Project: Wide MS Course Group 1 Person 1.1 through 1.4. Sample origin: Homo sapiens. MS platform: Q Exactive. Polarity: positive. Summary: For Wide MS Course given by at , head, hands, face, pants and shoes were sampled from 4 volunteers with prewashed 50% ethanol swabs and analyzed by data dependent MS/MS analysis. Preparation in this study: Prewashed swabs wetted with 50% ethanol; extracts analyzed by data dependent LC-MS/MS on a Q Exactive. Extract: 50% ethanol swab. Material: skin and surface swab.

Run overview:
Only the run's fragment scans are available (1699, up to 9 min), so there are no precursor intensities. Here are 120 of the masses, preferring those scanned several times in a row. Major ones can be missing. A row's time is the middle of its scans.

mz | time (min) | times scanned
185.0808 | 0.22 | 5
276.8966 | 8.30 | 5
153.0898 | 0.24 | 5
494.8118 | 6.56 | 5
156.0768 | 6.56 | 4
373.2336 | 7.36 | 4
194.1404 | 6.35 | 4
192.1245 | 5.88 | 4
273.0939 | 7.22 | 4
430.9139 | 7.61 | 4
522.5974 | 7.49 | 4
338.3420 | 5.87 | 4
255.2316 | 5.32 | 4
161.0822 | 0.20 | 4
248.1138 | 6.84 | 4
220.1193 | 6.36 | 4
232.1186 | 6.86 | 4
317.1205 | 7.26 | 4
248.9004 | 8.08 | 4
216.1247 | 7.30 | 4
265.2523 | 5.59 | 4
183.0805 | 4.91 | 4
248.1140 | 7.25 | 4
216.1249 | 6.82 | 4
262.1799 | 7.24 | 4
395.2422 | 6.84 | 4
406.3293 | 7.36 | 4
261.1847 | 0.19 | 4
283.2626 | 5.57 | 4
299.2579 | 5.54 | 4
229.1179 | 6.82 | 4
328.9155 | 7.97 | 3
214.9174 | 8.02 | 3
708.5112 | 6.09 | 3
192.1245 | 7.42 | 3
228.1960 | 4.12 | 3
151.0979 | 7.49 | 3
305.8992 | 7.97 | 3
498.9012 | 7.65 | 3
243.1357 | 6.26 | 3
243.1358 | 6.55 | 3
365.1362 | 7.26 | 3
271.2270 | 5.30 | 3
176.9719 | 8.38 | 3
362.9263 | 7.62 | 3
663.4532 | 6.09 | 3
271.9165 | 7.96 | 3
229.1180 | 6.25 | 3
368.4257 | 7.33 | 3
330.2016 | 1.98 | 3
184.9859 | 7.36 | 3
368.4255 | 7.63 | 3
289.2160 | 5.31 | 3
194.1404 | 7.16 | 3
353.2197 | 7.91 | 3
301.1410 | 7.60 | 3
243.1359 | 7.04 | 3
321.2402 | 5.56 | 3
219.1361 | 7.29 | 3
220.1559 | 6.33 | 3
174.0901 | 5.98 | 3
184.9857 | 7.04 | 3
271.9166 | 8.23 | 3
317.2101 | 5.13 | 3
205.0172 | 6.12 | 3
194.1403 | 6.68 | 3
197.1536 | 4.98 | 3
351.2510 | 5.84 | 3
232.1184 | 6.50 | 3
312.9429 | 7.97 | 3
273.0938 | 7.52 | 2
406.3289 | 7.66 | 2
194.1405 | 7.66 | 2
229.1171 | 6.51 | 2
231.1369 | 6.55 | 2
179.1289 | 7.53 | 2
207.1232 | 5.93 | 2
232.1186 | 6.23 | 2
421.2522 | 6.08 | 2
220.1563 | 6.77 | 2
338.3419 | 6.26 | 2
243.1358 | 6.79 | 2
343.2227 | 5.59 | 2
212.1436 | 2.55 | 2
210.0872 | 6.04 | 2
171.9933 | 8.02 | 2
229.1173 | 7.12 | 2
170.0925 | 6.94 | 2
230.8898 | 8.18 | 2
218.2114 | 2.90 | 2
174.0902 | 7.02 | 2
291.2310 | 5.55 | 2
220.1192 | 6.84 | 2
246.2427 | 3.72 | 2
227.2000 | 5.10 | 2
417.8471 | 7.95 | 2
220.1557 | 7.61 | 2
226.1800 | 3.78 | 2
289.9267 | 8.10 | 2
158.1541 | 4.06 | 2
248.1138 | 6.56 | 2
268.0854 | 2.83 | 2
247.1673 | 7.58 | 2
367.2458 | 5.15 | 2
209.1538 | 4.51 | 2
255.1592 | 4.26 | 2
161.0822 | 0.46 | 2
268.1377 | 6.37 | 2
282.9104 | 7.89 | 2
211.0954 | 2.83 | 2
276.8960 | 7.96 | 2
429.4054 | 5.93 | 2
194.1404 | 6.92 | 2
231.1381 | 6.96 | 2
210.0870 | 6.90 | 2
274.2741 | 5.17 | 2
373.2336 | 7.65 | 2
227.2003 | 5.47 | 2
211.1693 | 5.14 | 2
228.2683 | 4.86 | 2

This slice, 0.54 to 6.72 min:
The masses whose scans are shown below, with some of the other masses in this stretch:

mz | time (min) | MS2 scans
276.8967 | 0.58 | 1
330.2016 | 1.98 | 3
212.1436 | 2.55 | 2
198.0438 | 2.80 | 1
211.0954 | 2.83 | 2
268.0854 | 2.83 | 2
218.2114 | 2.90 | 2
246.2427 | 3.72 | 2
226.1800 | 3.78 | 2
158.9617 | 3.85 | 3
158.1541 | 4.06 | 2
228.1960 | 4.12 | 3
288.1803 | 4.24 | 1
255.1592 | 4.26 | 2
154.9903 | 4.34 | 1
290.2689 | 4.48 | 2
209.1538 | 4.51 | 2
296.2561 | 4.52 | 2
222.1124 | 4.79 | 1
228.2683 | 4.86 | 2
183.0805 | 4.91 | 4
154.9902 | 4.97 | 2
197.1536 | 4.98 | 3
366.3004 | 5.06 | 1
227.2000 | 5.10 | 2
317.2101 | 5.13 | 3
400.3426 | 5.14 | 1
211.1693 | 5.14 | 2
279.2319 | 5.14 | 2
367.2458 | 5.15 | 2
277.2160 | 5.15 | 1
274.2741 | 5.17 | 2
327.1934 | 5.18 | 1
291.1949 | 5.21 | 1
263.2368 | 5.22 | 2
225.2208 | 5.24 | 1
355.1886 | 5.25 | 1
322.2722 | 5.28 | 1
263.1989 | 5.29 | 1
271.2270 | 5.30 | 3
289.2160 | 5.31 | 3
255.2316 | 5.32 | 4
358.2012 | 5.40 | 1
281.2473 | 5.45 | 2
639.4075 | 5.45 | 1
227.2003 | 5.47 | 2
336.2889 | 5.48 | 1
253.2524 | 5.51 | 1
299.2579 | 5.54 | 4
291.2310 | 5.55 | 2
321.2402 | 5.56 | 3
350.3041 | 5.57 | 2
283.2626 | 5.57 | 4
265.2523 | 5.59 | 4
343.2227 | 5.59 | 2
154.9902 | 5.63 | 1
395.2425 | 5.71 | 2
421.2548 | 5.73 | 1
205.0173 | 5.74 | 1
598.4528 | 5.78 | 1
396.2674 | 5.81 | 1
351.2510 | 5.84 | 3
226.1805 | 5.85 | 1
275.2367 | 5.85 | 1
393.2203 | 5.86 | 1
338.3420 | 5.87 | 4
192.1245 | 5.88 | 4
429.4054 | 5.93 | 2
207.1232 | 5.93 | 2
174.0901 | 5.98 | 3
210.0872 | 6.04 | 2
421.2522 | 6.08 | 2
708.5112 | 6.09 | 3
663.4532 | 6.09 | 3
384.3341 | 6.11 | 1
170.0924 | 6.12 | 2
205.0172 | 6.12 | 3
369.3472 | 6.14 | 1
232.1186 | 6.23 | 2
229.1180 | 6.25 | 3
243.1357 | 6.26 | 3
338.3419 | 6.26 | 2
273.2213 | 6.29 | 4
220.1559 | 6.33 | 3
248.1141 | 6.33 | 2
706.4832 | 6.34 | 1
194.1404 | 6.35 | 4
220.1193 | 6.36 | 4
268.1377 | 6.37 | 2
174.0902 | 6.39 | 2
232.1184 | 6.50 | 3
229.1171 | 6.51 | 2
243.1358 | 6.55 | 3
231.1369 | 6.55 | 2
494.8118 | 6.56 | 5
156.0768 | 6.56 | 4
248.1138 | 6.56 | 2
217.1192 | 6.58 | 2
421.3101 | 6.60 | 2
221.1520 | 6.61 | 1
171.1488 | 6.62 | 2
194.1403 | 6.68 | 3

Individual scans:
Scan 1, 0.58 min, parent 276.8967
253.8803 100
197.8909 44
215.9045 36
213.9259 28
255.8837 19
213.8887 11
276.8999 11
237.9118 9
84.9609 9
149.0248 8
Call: Likely inorganic or metal-containing ion. Confidence 0.80.

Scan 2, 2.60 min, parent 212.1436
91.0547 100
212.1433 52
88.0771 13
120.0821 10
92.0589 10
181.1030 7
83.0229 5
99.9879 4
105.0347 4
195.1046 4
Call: Tentatively dibemethine, CN(Cc1ccccc1)Cc1ccccc1 (C15H17N, [M+H]+). A better scan would help confirm this. Confidence 0.69.
Possible structures for C15H17N [M+H]+ (probability):
  dibemethine, CN(Cc1ccccc1)Cc1ccccc1, p=0.69
  none of these, p=0.31
Peak assignments:
  91.0547 C7H7+
  120.0821 C8H10N+ (C7H8 lost)
  212.1433 precursor

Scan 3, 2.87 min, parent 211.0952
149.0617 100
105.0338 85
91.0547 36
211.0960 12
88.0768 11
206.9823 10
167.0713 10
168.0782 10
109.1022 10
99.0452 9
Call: Ion formula C11H15O4+; adduct and structure open.

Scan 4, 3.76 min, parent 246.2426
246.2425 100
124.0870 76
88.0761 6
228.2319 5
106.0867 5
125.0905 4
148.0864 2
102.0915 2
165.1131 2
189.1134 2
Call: Ion formula C14H32NO2+; adduct and structure open.

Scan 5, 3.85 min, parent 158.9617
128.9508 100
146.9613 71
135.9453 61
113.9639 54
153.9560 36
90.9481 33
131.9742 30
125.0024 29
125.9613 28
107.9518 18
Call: Likely salt cluster ion. Confidence 0.80.

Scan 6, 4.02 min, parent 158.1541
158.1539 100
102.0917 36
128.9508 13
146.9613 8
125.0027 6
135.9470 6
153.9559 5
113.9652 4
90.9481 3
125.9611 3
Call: Ion formula probably C9H20NO+.

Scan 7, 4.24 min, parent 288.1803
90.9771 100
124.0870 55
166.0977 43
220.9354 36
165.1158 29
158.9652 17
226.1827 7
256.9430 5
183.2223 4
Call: Fragments with one fitting formula: 166.0977 C8H12N3O+, 124.0870 C6H10N3+. No formula scored well. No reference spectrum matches.

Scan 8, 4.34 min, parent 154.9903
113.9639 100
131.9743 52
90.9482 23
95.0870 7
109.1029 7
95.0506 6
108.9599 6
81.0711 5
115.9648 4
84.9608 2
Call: Probably not a sample metabolite as such: iron adduct ion, FeC4H7N2O+. Confidence 0.92.

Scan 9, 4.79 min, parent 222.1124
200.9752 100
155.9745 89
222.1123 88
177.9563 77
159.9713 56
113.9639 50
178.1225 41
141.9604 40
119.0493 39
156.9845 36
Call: Ion formula C12H16NO3+; adduct and structure open. A better scan would help confirm this. Much of the strong signal is not assigned to this ion.

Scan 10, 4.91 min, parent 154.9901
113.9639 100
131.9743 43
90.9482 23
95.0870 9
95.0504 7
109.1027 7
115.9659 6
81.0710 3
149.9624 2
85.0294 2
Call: Probably not a sample metabolite as such: iron adduct ion, FeC4H7N2O+. Confidence 0.92.

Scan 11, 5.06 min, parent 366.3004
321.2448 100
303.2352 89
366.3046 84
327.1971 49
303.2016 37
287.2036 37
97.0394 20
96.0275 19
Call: Losses from the precursor: C2H7N to 321.2448. Fragments with one fitting formula: 97.0394 C4H5N2O+. No formula scored well. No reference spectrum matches.

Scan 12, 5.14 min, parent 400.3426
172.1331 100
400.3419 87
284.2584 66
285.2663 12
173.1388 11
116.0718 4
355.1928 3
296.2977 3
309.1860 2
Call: Candidate ion formulas, none certain: C23H46NO4+, score 0.74. The first would be C23H45NO4 as [M+H]+. If C23H46NO4+: assigned ions: 284.2584 C17H34NO2+, 172.1331 C9H18NO2+. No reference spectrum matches.

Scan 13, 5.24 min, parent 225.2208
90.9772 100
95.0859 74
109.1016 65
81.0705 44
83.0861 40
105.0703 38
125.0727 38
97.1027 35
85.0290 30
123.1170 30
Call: C15H29O+; most likely C15H28O as [M+H]+. No structure assigned.

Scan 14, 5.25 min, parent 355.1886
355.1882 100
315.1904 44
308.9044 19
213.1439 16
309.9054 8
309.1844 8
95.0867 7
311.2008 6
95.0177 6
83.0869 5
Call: Ion formula probably C20H28NaO4+. Another ion of the same compound would help confirm this.

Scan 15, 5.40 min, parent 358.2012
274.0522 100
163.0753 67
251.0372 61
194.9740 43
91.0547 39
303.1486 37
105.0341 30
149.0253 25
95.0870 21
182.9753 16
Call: Ion formula probably C21H28NO4+.

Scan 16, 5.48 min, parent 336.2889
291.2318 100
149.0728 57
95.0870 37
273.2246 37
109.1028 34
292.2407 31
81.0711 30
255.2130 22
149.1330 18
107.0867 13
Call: Losses from the precursor: C2H7N to 291.2318. Fragments with one fitting formula: 149.1330 C11H17+. No formula scored well. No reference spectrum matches.

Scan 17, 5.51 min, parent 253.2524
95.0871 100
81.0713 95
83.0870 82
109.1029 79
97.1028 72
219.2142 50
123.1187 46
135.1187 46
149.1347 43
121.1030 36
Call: Ion formula probably C17H33O+. The call may need more than this one scan. Much of the strong signal is not assigned to this ion.

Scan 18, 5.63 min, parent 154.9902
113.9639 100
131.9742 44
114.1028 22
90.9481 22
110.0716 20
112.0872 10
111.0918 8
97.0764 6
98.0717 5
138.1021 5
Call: Probably not a sample metabolite as such: iron adduct ion, FeC4H7N2O+. Confidence 0.95.

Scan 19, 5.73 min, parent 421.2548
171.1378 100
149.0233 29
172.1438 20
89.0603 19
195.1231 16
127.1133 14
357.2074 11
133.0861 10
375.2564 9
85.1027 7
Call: Fragments with one fitting formula: 133.0861 C6H13O3+, 89.0603 C4H9O2+. Possible markers: 89.0603 (polyethylene glycol unit). No formula scored well. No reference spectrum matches.

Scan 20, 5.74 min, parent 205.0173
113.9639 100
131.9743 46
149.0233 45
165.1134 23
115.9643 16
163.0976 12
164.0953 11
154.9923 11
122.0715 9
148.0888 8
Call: Probably not a sample metabolite as such: iron adduct ion, FeC7H9N4+. Confidence 0.77.

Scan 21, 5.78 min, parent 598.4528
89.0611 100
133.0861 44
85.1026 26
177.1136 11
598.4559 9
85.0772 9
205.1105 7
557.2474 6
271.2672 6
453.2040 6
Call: Ion formula C30H64NO10+; adduct and structure open. A better scan would help confirm this.

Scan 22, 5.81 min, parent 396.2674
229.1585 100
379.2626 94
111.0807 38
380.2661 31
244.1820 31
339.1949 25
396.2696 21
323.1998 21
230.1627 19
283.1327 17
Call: Fragments with one fitting formula: 111.0807 C7H11O+. No formula scored well. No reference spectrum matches.

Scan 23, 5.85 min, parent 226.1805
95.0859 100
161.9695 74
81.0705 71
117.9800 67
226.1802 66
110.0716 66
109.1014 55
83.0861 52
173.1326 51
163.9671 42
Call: Ion formula C13H24NO2+; adduct and structure open. A better scan would help confirm this.

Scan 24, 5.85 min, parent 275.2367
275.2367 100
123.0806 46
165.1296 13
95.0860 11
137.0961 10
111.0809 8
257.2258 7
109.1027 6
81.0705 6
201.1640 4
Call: C19H31O+; most likely C19H30O as [M+H]+. No structure assigned. A better scan would help confirm this. Confidence 0.89.
Possible structures for C19H30O [M+H]+ (probability):
  CC1(C)CCCC2(C)C1CCC1CC3CC12CCC3=O, p=0.10
  CC1=CC(=O)C2CCC3C(C)(C)CCCC3(C)C2CC1, p=0.04
  none of these, p=0.86
Peak assignments:
  81.0705 C6H9+
  95.0860 C7H11+
  111.0809 C7H11O+
  123.0806 C8H11O+
  137.0961 C9H13O+
  201.1640 C15H21+ (C4H10O lost)
  275.2367 precursor

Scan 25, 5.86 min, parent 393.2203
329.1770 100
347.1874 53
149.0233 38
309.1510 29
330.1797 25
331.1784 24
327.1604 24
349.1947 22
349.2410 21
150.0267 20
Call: Probably not a sample metabolite as such: calcium adduct ion, CaC15H37N4O3S+. Confidence 0.57.

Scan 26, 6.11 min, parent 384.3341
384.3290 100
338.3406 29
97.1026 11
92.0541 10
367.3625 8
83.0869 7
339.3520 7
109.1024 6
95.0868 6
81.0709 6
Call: No formula scored well. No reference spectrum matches.

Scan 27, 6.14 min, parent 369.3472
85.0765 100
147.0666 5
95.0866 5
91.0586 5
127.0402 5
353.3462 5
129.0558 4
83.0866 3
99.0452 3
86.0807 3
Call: Ion formula probably C22H45N2O2+. Confidence 0.62.
Possible structures for C22H44N2O2 [M+H]+ (probability):
  CCCCCCCCCCCCCCCCCC(=O)NCCCC(N)=O (in silico), p=0.17
  none of these, p=0.83
Peak assignments:
  85.0765 C4H9N2+
  95.0866 C7H11+

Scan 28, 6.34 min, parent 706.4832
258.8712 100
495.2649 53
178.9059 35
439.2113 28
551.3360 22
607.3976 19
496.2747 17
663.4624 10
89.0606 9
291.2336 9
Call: Fragments with one fitting formula: 89.0606 C4H9O2+. No formula scored well. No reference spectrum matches.

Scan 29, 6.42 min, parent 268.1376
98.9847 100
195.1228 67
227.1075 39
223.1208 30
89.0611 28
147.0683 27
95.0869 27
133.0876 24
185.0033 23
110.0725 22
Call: Ion formula probably C10H22NO7+. The call may need more than this one scan.

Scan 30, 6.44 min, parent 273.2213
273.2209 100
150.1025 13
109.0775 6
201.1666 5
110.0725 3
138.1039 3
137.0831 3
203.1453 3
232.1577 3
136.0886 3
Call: Ion formula probably C19H29O+. A better scan would help confirm this.

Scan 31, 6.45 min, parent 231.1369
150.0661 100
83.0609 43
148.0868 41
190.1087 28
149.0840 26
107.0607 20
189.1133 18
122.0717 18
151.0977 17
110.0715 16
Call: Fragments with one fitting formula: 148.0868 C8H10N3+, 122.0717 C6H8N3+, 110.0715 C5H8N3+, 83.0609 C4H7N2+. Possible markers: 110.0715 (histidine immonium). No formula scored well. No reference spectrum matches.

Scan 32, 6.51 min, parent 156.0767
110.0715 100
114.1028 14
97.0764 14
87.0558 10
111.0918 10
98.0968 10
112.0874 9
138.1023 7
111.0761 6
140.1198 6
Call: Tentatively histidine, NC(Cc1c[nH]cn1)C(=O)O (C6H9N3O2, [M+H]+). Confidence 0.54.
Possible structures for C6H9N3O2 [M+H]+ (probability):
  histidine, NC(Cc1c[nH]cn1)C(=O)O, p=0.54
  none of these, p=0.46
Peak assignments:
  87.0558 C3H7N2O+ (C3H3NO lost)
  97.0764 C5H9N2+ (CHNO2 lost)
  110.0715 C5H8N3+ (CH2O2 lost)
  112.0874 C5H10N3+ (CO2 lost)

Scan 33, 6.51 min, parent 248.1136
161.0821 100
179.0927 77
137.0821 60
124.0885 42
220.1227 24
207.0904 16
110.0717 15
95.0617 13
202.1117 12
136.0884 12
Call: Ion formula probably C11H14N5O2+. Confidence 0.61.
Peak assignments:
  110.0717 C5H8N3+
  137.0821 C6H9N4+
  161.0821 C8H9N4+ (C3H5NO2 lost)
  179.0927 C8H11N4O+ (C3H3NO lost)

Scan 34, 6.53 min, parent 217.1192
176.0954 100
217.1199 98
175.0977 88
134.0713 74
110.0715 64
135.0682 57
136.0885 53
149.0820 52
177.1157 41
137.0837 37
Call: Ion formula probably C10H13N6+. A better scan would help confirm this.

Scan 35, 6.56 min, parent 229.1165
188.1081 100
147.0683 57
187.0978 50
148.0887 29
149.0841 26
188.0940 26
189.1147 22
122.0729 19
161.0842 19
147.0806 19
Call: No formula scored well. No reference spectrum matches.

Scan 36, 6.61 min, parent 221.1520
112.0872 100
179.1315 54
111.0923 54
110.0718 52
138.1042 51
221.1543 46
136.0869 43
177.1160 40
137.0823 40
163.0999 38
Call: Fragments with one fitting formula: 137.0823 C6H9N4+, 136.0869 C7H10N3+, 112.0872 C5H10N3+, 110.0718 C5H8N3+. Possible markers: 110.0718 (histidine immonium). No formula scored well. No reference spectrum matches.

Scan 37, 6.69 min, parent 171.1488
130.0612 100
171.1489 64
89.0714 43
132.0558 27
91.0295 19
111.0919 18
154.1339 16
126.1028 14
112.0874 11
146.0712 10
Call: Ion formula probably C9H19N2O+. A better scan would help confirm this.

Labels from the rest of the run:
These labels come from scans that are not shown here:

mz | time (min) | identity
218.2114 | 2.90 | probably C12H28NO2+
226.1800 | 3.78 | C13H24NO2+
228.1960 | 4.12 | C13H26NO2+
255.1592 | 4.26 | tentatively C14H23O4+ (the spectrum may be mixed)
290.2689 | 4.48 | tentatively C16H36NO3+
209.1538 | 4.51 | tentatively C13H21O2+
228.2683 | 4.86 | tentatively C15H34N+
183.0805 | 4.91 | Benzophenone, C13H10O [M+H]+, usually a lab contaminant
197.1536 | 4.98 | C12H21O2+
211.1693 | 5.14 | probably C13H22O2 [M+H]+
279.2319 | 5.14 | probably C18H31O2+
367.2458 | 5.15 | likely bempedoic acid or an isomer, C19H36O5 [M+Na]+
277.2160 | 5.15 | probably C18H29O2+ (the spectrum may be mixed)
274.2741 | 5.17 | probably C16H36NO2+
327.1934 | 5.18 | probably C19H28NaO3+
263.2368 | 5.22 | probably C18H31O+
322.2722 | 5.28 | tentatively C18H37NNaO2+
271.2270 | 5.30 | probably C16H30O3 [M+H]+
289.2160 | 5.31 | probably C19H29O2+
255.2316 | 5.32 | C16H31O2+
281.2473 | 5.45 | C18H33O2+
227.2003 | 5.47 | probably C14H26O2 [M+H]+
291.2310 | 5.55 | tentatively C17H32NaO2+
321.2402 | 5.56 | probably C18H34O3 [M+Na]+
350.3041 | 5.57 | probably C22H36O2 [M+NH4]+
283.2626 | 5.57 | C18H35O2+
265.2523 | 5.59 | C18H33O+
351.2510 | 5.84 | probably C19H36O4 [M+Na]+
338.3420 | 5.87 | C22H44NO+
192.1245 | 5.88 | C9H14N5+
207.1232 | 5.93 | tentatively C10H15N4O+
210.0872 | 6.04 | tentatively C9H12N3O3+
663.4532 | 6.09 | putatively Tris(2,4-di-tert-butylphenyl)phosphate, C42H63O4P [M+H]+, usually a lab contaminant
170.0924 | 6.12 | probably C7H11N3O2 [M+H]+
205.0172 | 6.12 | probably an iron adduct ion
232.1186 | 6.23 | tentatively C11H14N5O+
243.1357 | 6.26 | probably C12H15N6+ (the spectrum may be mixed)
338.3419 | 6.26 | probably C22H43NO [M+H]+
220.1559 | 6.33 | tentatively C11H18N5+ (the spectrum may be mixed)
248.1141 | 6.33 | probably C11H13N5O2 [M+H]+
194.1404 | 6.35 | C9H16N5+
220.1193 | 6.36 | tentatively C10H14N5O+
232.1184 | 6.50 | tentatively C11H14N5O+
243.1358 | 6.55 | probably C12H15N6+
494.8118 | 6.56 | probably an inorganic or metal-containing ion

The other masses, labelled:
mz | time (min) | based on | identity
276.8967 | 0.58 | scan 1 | probably an inorganic or metal-containing ion
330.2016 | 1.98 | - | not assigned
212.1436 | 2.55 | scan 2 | tentatively dibemethine, C15H17N [M+H]+
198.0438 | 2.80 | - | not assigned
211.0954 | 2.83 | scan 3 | probably C11H15O4+
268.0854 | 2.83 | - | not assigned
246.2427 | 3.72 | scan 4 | probably C14H32NO2+
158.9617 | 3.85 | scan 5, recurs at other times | probably a salt cluster ion (perhaps background, or a peak's tail)
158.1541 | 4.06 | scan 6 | tentatively C9H20NO+
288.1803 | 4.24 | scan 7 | not assigned
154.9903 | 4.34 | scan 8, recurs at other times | probably an iron adduct ion (perhaps background, or a peak's tail)
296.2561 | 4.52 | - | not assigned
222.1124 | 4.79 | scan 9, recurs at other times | probably C12H16NO3+ (the spectrum may be mixed) (perhaps background, or a peak's tail)
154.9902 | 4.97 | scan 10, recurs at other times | probably an iron adduct ion (perhaps background, or a peak's tail)
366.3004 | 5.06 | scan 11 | not assigned
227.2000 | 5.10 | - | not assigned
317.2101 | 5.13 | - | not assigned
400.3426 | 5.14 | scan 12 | not assigned
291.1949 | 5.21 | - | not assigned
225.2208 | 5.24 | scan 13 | probably C15H28O [M+H]+
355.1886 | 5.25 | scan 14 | tentatively C20H28NaO4+
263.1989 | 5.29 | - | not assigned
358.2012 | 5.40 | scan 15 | tentatively C21H28NO4+
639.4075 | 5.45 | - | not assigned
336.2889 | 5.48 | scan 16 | not assigned
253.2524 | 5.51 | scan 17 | tentatively C17H33O+ (the spectrum may be mixed)
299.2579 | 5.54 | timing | probably [M+H]+ of the molecule that gives 321.2402 (C18H34O3)
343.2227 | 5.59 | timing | probably [M+2Na-H]+ of the molecule that gives 321.2402 (C18H34O3)
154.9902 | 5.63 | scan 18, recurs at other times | probably an iron adduct ion (perhaps background, or a peak's tail)
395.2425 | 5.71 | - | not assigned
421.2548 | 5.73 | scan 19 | not assigned
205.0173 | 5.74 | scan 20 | probably an iron adduct ion
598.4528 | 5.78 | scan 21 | probably C30H64NO10+
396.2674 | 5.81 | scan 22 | not assigned
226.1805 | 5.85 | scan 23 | probably C13H24NO2+
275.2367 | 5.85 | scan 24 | probably C19H30O [M+H]+
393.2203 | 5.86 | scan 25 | probably a calcium adduct ion
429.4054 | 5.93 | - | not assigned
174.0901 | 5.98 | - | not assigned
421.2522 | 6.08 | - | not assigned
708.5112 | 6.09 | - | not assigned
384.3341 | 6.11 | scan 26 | not assigned
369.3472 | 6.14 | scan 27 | tentatively C22H45N2O2+
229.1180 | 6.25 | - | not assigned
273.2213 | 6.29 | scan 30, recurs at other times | tentatively C19H29O+ (perhaps background, or a peak's tail)
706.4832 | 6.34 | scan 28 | not assigned
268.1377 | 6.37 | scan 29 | tentatively C10H22NO7+
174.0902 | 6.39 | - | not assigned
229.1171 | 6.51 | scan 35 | not assigned
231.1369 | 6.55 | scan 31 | not assigned
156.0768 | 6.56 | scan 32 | tentatively histidine, C6H9N3O2 [M+H]+
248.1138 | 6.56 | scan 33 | tentatively C11H14N5O2+
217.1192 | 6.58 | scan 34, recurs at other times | tentatively C10H13N6+ (perhaps background, or a peak's tail)
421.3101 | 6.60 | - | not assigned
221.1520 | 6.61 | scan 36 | not assigned
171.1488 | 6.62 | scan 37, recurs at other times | tentatively C9H19N2O+ (perhaps background, or a peak's tail)
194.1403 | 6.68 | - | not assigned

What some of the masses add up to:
- At 5.56 min, 3 masses probably come from one molecule, C18H34O3: 321.2402 [M+Na]+, 299.2579 [M+H]+ and 343.2227 [M+2Na-H]+.